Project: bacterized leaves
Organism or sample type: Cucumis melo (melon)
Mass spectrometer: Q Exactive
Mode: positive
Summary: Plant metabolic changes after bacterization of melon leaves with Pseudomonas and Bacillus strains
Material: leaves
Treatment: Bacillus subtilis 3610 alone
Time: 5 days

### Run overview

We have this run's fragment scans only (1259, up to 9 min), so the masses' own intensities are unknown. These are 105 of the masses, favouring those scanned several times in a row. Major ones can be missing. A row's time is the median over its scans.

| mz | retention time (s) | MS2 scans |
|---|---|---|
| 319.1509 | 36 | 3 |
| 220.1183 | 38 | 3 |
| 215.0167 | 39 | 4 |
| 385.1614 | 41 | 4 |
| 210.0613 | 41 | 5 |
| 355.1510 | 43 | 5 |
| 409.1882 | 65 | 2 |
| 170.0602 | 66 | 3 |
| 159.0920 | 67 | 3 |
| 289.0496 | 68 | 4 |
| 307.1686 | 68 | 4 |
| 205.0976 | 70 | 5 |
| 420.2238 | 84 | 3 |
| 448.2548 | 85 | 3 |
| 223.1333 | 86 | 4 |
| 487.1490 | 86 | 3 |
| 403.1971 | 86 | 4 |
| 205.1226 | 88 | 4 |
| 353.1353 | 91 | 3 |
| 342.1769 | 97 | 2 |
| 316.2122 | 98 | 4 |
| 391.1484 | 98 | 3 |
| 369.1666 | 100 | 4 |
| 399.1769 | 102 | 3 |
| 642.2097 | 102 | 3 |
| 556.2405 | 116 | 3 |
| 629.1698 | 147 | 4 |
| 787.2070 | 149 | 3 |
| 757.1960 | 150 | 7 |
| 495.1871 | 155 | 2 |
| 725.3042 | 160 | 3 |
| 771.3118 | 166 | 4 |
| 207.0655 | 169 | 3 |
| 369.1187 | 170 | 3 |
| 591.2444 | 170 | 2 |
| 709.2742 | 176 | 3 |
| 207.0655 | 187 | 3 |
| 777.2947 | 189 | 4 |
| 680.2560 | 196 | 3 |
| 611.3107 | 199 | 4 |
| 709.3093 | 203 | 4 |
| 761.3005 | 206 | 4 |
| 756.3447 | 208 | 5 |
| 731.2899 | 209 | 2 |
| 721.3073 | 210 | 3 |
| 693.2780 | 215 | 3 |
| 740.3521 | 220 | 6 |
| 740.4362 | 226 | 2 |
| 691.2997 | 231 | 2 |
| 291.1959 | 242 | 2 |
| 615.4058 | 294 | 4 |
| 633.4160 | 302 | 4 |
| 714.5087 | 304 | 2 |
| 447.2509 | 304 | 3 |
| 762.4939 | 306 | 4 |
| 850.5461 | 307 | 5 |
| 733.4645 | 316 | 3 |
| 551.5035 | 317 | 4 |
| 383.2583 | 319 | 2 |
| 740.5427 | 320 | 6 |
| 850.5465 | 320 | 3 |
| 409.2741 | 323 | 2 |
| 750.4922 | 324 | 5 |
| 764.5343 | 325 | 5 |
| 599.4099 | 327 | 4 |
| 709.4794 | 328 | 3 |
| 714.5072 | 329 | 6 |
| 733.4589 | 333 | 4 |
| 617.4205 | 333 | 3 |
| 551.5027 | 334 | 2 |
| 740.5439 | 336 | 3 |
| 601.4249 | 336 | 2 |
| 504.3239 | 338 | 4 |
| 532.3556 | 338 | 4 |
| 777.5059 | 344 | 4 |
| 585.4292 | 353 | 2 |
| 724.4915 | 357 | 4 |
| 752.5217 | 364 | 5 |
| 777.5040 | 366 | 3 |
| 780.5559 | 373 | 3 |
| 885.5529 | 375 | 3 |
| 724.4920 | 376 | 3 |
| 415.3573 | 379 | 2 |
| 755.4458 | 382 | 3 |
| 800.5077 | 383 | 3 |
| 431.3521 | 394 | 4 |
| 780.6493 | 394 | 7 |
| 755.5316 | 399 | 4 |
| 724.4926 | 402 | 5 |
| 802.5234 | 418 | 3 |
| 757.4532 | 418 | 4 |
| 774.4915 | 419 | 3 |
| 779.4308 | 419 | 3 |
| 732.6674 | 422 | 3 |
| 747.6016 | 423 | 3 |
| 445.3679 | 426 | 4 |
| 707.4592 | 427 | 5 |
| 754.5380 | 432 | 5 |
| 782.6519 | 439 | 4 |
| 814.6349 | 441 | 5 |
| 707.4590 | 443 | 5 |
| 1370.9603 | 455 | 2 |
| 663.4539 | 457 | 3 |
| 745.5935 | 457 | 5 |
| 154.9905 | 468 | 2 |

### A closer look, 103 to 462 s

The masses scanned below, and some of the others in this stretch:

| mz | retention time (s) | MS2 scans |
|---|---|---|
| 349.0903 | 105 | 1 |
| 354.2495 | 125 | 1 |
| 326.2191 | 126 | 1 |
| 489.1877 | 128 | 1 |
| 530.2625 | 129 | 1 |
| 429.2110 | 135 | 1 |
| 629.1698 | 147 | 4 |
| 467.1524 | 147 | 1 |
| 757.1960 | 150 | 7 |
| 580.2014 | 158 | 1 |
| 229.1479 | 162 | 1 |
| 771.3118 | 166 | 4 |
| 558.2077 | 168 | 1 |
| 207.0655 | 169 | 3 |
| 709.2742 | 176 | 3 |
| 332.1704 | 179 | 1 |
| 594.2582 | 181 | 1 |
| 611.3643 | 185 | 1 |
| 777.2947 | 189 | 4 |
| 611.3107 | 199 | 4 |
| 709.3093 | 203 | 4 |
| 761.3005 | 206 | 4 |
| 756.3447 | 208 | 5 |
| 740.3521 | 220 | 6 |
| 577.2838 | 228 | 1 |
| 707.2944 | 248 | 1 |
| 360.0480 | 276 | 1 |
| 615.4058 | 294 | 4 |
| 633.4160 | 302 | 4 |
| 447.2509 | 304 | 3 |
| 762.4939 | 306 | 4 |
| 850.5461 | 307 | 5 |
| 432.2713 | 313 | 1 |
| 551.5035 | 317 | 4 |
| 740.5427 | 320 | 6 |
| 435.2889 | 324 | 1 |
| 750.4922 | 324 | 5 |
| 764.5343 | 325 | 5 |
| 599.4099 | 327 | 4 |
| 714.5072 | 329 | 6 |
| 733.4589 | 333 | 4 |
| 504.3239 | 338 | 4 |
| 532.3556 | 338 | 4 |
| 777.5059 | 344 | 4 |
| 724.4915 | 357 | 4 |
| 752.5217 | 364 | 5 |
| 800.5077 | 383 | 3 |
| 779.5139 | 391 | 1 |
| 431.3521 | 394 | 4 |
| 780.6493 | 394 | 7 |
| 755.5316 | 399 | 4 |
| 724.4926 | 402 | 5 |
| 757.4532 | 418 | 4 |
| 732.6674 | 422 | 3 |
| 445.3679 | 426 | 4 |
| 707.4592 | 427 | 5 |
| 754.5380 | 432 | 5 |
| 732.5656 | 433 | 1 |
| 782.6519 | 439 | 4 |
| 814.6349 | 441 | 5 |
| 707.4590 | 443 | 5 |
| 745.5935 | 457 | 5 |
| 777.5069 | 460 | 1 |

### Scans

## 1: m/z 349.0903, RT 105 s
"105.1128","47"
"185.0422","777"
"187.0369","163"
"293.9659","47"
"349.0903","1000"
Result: Likely formula C15H18O8 ([M+Na]+, ion C15H18NaO8+). Confidence 0.83.
Annotated peaks: 185.0422 C6H10NaO5+; 187.0369 C9H8NaO3+; 349.0903 C15H18NaO8+ precursor

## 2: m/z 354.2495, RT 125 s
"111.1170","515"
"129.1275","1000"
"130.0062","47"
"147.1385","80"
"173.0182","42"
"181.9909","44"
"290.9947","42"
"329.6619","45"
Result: Ranked ion formulas (unconfirmed): C16H36NO7+ 0.65. Top candidate: [M+NH4]+ of C16H32O7. Assuming C16H36NO7+: fragments: 147.1385 C8H19O2+, 129.1275 C8H17O+, 111.1170 C8H15+.

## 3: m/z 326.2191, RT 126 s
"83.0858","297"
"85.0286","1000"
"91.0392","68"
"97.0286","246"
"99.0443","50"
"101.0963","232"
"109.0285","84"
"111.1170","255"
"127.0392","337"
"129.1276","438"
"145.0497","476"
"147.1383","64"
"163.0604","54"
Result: Tentative composition C14H32NO7+. Confidence 0.78.
Annotated peaks: 83.0858 C6H11+; 85.0286 C4H5O2+; 91.0392 C3H7O3+; 97.0286 C5H5O2+; 99.0443 C5H7O2+; 101.0963 C6H13O+; 109.0285 C6H5O2+; 111.1170 C8H15+; 127.0392 C6H7O3+; 129.1276 C8H17O+; 145.0497 C6H9O4+; 147.1383 C8H19O2+; 163.0604 C6H11O5+

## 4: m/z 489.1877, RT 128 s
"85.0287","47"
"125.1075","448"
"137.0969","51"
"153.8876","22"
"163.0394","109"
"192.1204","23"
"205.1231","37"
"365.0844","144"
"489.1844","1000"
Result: Small ions: 137.0969 C9H13O+, 125.1075 C7H13N2+, 85.0287 C4H5O2+.

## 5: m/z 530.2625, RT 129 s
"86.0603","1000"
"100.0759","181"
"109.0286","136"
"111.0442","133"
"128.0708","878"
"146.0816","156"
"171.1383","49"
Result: Tentative composition C26H36N5O7+. Confidence 0.51.
Annotated peaks: 86.0603 C4H8NO+; 100.0759 C5H10NO+; 109.0286 C6H5O2+; 111.0442 C6H7O2+; 128.0708 C6H10NO2+; 146.0816 C6H12NO3+; 171.1383 C10H19O2+

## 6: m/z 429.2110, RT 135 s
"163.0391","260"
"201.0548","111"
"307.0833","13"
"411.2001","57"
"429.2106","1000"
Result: Ranked ion formulas (unconfirmed): C21H33O9+ 0.70; C19H34NaO9+ 0.12; C25H33O4S+ 0.12. Top candidate: [M+H]+ of C21H32O9. Assuming C21H33O9+: fragments: 411.2001 C21H31O8+, 201.0548 C12H9O3+, 163.0391 C9H7O3+. Precursor loses H2O to 411.2001.

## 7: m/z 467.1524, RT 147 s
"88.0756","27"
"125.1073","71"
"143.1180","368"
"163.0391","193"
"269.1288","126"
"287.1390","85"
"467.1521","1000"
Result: Ranked ion formulas (unconfirmed): C17H27N2O13+ 0.42. Small ions: 143.1180 C7H15N2O+, 125.1073 C7H13N2+, 88.0756 C4H10NO+.

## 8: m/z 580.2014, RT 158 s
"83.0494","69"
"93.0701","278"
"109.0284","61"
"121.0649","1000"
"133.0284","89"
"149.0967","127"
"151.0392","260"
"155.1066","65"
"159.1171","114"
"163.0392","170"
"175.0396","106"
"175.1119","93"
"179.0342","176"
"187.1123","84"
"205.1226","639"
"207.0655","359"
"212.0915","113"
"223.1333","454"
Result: Ranked ion formulas (unconfirmed): C20H39NO16P+ 0.22; C27H34NO13+ 0.17; C25H35NNaO13+ 0.13. Small ions: 159.1171 C12H15+, 155.1066 C9H15O2+, 149.0967 C10H13O+, 121.0649 C8H9O+, 109.0284 C6H5O2+, 93.0701 C7H9+, 83.0494 C5H7O+.

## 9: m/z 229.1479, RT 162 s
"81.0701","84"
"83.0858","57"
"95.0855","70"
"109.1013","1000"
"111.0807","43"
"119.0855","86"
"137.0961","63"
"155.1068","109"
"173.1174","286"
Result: Small ions: 109.1013 C8H13+, 95.0855 C7H11+, 83.0858 C6H11+, 81.0701 C6H9+.

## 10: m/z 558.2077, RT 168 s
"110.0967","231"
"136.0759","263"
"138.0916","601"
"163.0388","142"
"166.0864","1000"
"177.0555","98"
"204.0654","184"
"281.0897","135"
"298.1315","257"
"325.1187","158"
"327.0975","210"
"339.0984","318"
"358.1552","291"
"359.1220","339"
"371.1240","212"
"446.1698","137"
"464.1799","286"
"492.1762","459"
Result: Tentative composition C27H32N3O10+. Confidence 0.63.
Annotated peaks: 110.0967 C7H12N+; 136.0759 C8H10NO+; 138.0916 C8H12NO+; 163.0388 C9H7O3+; 166.0864 C9H12NO2+; 177.0555 C10H9O3+; 204.0654 C11H10NO3+; 281.0897 C13H15NO6+•; 298.1315 C17H18N2O3+•; 325.1187 C18H17N2O4+; 327.0975 C17H15N2O5+; 339.0984 C18H15N2O5+; 358.1552 C22H20N3O2+; 359.1220 C15H21NO9+•; 371.1240 C19H19N2O6+; 446.1698 C25H24N3O5+; 464.1799 C22H28N2O9+•; 492.1762 C26H26N3O7+

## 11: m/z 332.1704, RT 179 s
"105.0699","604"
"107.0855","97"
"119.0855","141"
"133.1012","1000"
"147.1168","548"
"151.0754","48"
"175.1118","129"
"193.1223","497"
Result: Ranked ion formulas (unconfirmed): C15H26NO7+ 0.87. Assuming C15H26NO7+: assigned ions: 193.1223 C12H17O2+, 175.1118 C12H15O+, 151.0754 C9H11O2+, 147.1168 C11H15+, 133.1012 C10H13+, 119.0855 C9H11+, 107.0855 C8H11+, 105.0699 C8H9+.

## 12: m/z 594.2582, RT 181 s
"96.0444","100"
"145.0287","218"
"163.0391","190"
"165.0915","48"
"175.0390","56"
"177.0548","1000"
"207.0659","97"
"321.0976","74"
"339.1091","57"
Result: Ranked ion formulas (unconfirmed): C26H44NO12S+ 0.18. Small ions: 96.0444 C5H6NO+.

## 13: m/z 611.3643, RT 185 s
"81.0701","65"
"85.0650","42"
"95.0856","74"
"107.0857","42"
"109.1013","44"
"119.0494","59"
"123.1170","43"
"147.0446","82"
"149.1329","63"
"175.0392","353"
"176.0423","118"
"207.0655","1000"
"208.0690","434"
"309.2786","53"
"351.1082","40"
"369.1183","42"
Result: Small ions: 149.1329 C11H17+, 95.0856 C7H11+, 81.0701 C6H9+.

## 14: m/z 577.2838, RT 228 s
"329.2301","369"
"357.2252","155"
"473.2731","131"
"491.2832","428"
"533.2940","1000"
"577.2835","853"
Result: Likely formula C25H46O13 ([M+Na]+, ion C25H46NaO13+). Confidence 0.76.
Annotated peaks: 329.2301 C16H34NaO5+; 357.2252 C17H34NaO6+; 491.2832 C22H44NaO10+ (C3H2O3 lost); 533.2940 C24H46NaO11+ (CO2 lost); 577.2835 C25H46NaO13+ precursor

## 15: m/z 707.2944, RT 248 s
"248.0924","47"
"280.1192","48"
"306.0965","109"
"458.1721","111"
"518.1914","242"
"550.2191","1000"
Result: Ranked ion formulas (unconfirmed): C37H47N4O6S2+ 0.33.

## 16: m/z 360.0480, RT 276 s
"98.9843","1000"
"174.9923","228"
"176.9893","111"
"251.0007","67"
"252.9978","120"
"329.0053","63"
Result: Tentative composition C10H24Cl3NO4P+. Confidence 0.72. Likely class: Organic phosphoric acids and derivatives. What was isolated is the M+2 isotope of that ion.

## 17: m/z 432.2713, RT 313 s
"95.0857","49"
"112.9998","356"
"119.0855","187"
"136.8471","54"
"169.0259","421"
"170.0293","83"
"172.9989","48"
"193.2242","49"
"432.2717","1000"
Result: Small ions: 119.0855 C9H11+, 95.0857 C7H11+.

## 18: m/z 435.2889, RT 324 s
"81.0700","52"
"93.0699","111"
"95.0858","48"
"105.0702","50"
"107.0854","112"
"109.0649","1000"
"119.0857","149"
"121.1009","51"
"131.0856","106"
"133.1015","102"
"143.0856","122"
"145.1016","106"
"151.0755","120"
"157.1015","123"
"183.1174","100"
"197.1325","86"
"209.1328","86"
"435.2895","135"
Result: Tentative composition C29H39O3+. Confidence 0.77.
Annotated peaks: 81.0700 C6H9+; 93.0699 C7H9+; 95.0858 C7H11+; 105.0702 C8H9+; 107.0854 C8H11+; 109.0649 C7H9O+; 119.0857 C9H11+; 121.1009 C9H13+; 131.0856 C10H11+; 133.1015 C10H13+; 143.0856 C11H11+; 145.1016 C11H13+; 151.0755 C9H11O2+; 157.1015 C12H13+; 183.1174 C14H15+; 197.1325 C15H17+; 209.1328 C16H17+; 435.2895 C29H39O3+ precursor

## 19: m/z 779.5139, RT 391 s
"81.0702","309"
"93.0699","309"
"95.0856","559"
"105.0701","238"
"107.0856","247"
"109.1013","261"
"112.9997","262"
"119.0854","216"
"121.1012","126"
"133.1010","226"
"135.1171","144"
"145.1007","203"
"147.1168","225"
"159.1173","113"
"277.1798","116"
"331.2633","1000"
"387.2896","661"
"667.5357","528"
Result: Small ions: 159.1173 C12H15+, 147.1168 C11H15+, 145.1007 C11H13+, 135.1171 C10H15+, 133.1010 C10H13+, 121.1012 C9H13+, 119.0854 C9H11+, 109.1013 C8H13+, 107.0856 C8H11+, 105.0701 C8H9+, 95.0856 C7H11+, 93.0699 C7H9+, 81.0702 C6H9+.

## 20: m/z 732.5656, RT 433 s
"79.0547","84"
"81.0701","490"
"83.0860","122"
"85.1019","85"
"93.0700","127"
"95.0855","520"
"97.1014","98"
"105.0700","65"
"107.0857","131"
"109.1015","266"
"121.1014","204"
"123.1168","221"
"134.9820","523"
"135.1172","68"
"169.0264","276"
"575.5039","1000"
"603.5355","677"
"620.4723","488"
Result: Small ions: 135.1172 C10H15+, 123.1168 C9H15+, 121.1014 C9H13+, 109.1015 C8H13+, 107.0857 C8H11+, 105.0700 C8H9+, 97.1014 C7H13+, 95.0855 C7H11+, 93.0700 C7H9+, 85.1019 C6H13+, 83.0860 C6H11+, 81.0701 C6H9+, 79.0547 C6H7+.

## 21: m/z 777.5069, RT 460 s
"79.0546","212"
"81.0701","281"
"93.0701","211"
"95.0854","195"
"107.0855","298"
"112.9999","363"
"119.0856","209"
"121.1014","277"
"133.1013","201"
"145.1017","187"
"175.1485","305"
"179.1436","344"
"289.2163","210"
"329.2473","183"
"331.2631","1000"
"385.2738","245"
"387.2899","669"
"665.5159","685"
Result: Small ions: 145.1017 C11H13+, 133.1013 C10H13+, 121.1014 C9H13+, 119.0856 C9H11+, 107.0855 C8H11+, 95.0854 C7H11+, 93.0701 C7H9+, 81.0701 C6H9+, 79.0546 C6H7+.

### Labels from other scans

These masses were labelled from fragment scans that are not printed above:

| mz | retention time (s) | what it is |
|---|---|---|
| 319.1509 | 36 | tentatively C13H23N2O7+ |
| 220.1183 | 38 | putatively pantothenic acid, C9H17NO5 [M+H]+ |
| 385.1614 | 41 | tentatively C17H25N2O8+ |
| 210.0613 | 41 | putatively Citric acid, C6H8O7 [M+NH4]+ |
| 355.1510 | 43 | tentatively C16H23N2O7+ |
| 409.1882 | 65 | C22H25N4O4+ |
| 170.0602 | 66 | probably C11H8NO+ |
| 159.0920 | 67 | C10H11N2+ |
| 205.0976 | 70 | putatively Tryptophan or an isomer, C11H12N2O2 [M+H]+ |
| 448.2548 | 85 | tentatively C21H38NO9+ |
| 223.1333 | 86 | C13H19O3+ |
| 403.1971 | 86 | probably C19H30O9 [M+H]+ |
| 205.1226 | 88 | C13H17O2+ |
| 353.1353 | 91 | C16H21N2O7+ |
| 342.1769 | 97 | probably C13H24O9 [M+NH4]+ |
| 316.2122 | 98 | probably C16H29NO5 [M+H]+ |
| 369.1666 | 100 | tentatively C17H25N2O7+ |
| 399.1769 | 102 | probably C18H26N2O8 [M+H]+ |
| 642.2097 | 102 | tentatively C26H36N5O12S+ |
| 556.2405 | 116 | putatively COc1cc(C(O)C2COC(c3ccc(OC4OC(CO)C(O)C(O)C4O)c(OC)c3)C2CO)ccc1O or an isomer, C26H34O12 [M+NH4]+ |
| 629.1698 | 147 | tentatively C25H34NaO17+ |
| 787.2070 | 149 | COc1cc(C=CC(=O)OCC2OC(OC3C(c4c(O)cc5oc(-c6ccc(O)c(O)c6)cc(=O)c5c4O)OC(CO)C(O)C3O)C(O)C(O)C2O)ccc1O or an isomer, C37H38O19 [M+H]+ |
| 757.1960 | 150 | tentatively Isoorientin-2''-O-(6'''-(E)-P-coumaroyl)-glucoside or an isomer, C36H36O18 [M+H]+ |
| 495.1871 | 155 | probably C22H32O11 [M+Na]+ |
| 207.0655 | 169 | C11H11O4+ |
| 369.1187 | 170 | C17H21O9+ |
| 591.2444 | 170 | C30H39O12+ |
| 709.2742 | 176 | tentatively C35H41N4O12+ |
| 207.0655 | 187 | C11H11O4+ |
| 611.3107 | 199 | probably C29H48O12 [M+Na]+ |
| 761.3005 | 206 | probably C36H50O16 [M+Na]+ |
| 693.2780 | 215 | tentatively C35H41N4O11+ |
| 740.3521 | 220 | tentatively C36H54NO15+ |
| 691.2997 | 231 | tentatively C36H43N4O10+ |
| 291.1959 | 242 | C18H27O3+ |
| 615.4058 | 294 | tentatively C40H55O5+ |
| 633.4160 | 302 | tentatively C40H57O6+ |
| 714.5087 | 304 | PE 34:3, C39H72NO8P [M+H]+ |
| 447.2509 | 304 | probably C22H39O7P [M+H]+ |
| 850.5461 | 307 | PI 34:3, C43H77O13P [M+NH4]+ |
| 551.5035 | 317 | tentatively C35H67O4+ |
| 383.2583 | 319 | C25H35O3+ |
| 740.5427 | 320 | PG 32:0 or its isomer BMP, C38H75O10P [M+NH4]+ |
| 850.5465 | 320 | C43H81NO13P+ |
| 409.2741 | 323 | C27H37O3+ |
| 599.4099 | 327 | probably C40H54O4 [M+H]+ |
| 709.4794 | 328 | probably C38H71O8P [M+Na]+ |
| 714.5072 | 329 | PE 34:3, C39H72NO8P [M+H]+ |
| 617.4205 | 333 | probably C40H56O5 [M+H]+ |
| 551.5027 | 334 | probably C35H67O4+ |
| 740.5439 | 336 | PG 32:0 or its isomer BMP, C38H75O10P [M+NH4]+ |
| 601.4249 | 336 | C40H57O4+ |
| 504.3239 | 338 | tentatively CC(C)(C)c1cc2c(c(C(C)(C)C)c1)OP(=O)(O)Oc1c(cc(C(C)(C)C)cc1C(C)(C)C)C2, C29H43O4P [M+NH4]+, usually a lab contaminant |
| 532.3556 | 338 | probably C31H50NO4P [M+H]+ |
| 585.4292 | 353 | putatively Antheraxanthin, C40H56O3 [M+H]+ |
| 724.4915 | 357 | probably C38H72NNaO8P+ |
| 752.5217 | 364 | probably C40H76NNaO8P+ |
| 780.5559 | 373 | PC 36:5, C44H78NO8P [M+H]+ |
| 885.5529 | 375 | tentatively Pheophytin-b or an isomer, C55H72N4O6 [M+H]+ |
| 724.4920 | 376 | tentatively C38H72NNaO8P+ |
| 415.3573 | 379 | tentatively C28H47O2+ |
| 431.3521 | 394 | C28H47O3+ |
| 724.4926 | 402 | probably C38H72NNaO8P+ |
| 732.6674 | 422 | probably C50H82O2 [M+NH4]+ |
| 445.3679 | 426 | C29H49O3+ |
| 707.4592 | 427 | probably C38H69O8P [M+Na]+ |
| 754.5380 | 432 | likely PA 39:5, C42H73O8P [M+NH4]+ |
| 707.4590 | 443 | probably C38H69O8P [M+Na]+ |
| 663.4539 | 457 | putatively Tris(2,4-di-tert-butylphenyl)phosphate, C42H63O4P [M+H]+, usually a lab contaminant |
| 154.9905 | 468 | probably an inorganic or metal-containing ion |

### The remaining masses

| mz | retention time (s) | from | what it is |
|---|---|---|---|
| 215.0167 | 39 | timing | probably [M+Na]+ of the molecule that gives 210.0613 (putatively Citric acid) |
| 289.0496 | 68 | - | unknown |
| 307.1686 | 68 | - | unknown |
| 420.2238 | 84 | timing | probably [M+NH4]+ of the molecule that gives 403.1971 (C19H30O9) |
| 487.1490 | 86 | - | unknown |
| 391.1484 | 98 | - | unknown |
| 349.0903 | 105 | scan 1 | probably C15H18O8 [M+Na]+ |
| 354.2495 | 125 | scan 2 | unknown |
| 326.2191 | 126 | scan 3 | tentatively C14H32NO7+ |
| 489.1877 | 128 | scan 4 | unknown |
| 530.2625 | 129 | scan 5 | tentatively C26H36N5O7+ |
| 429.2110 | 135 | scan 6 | unknown |
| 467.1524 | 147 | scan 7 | unknown |
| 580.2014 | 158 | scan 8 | unknown |
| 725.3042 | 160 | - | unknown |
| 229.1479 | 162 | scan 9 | unknown |
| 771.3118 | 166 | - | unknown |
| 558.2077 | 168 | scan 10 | tentatively C27H32N3O10+ |
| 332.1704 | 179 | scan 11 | unknown |
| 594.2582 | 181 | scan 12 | unknown |
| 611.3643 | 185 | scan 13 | unknown |
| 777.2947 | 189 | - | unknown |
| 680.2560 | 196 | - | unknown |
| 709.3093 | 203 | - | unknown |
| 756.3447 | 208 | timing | probably [M+NH4]+ of the molecule that gives 761.3005 (C36H50O16) |
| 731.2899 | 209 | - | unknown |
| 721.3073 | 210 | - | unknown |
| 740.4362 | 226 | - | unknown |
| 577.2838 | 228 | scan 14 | probably C25H46O13 [M+Na]+ |
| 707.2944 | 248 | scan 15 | unknown |
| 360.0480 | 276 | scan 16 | perhaps an isotope peak of C10H24Cl3NO4P+ |
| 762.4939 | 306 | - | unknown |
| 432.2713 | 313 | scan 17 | unknown |
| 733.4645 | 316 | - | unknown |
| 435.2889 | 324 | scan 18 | tentatively C29H39O3+ |
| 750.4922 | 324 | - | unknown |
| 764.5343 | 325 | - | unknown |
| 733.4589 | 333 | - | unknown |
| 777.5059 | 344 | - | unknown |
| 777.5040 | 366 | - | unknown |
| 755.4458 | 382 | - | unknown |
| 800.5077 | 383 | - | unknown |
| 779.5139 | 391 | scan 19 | unknown |
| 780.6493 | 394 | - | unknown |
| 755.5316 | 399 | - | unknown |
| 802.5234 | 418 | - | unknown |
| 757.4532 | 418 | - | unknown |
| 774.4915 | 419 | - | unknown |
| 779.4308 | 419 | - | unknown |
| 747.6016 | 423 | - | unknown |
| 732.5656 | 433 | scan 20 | unknown |
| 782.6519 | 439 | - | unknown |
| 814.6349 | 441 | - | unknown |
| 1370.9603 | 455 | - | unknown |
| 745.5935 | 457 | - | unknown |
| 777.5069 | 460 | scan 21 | unknown |

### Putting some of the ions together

- At 41 s, 2 masses probably come from one molecule, putatively Citric acid (C6H8O7): 210.0613 [M+NH4]+ and 215.0167 [M+Na]+.
- At 86 s, 2 masses probably come from one molecule, C19H30O9: 403.1971 [M+H]+ and 420.2238 [M+NH4]+.
- At 206 s, 2 masses probably come from one molecule, C36H50O16: 761.3005 [M+Na]+ and 756.3447 [M+NH4]+.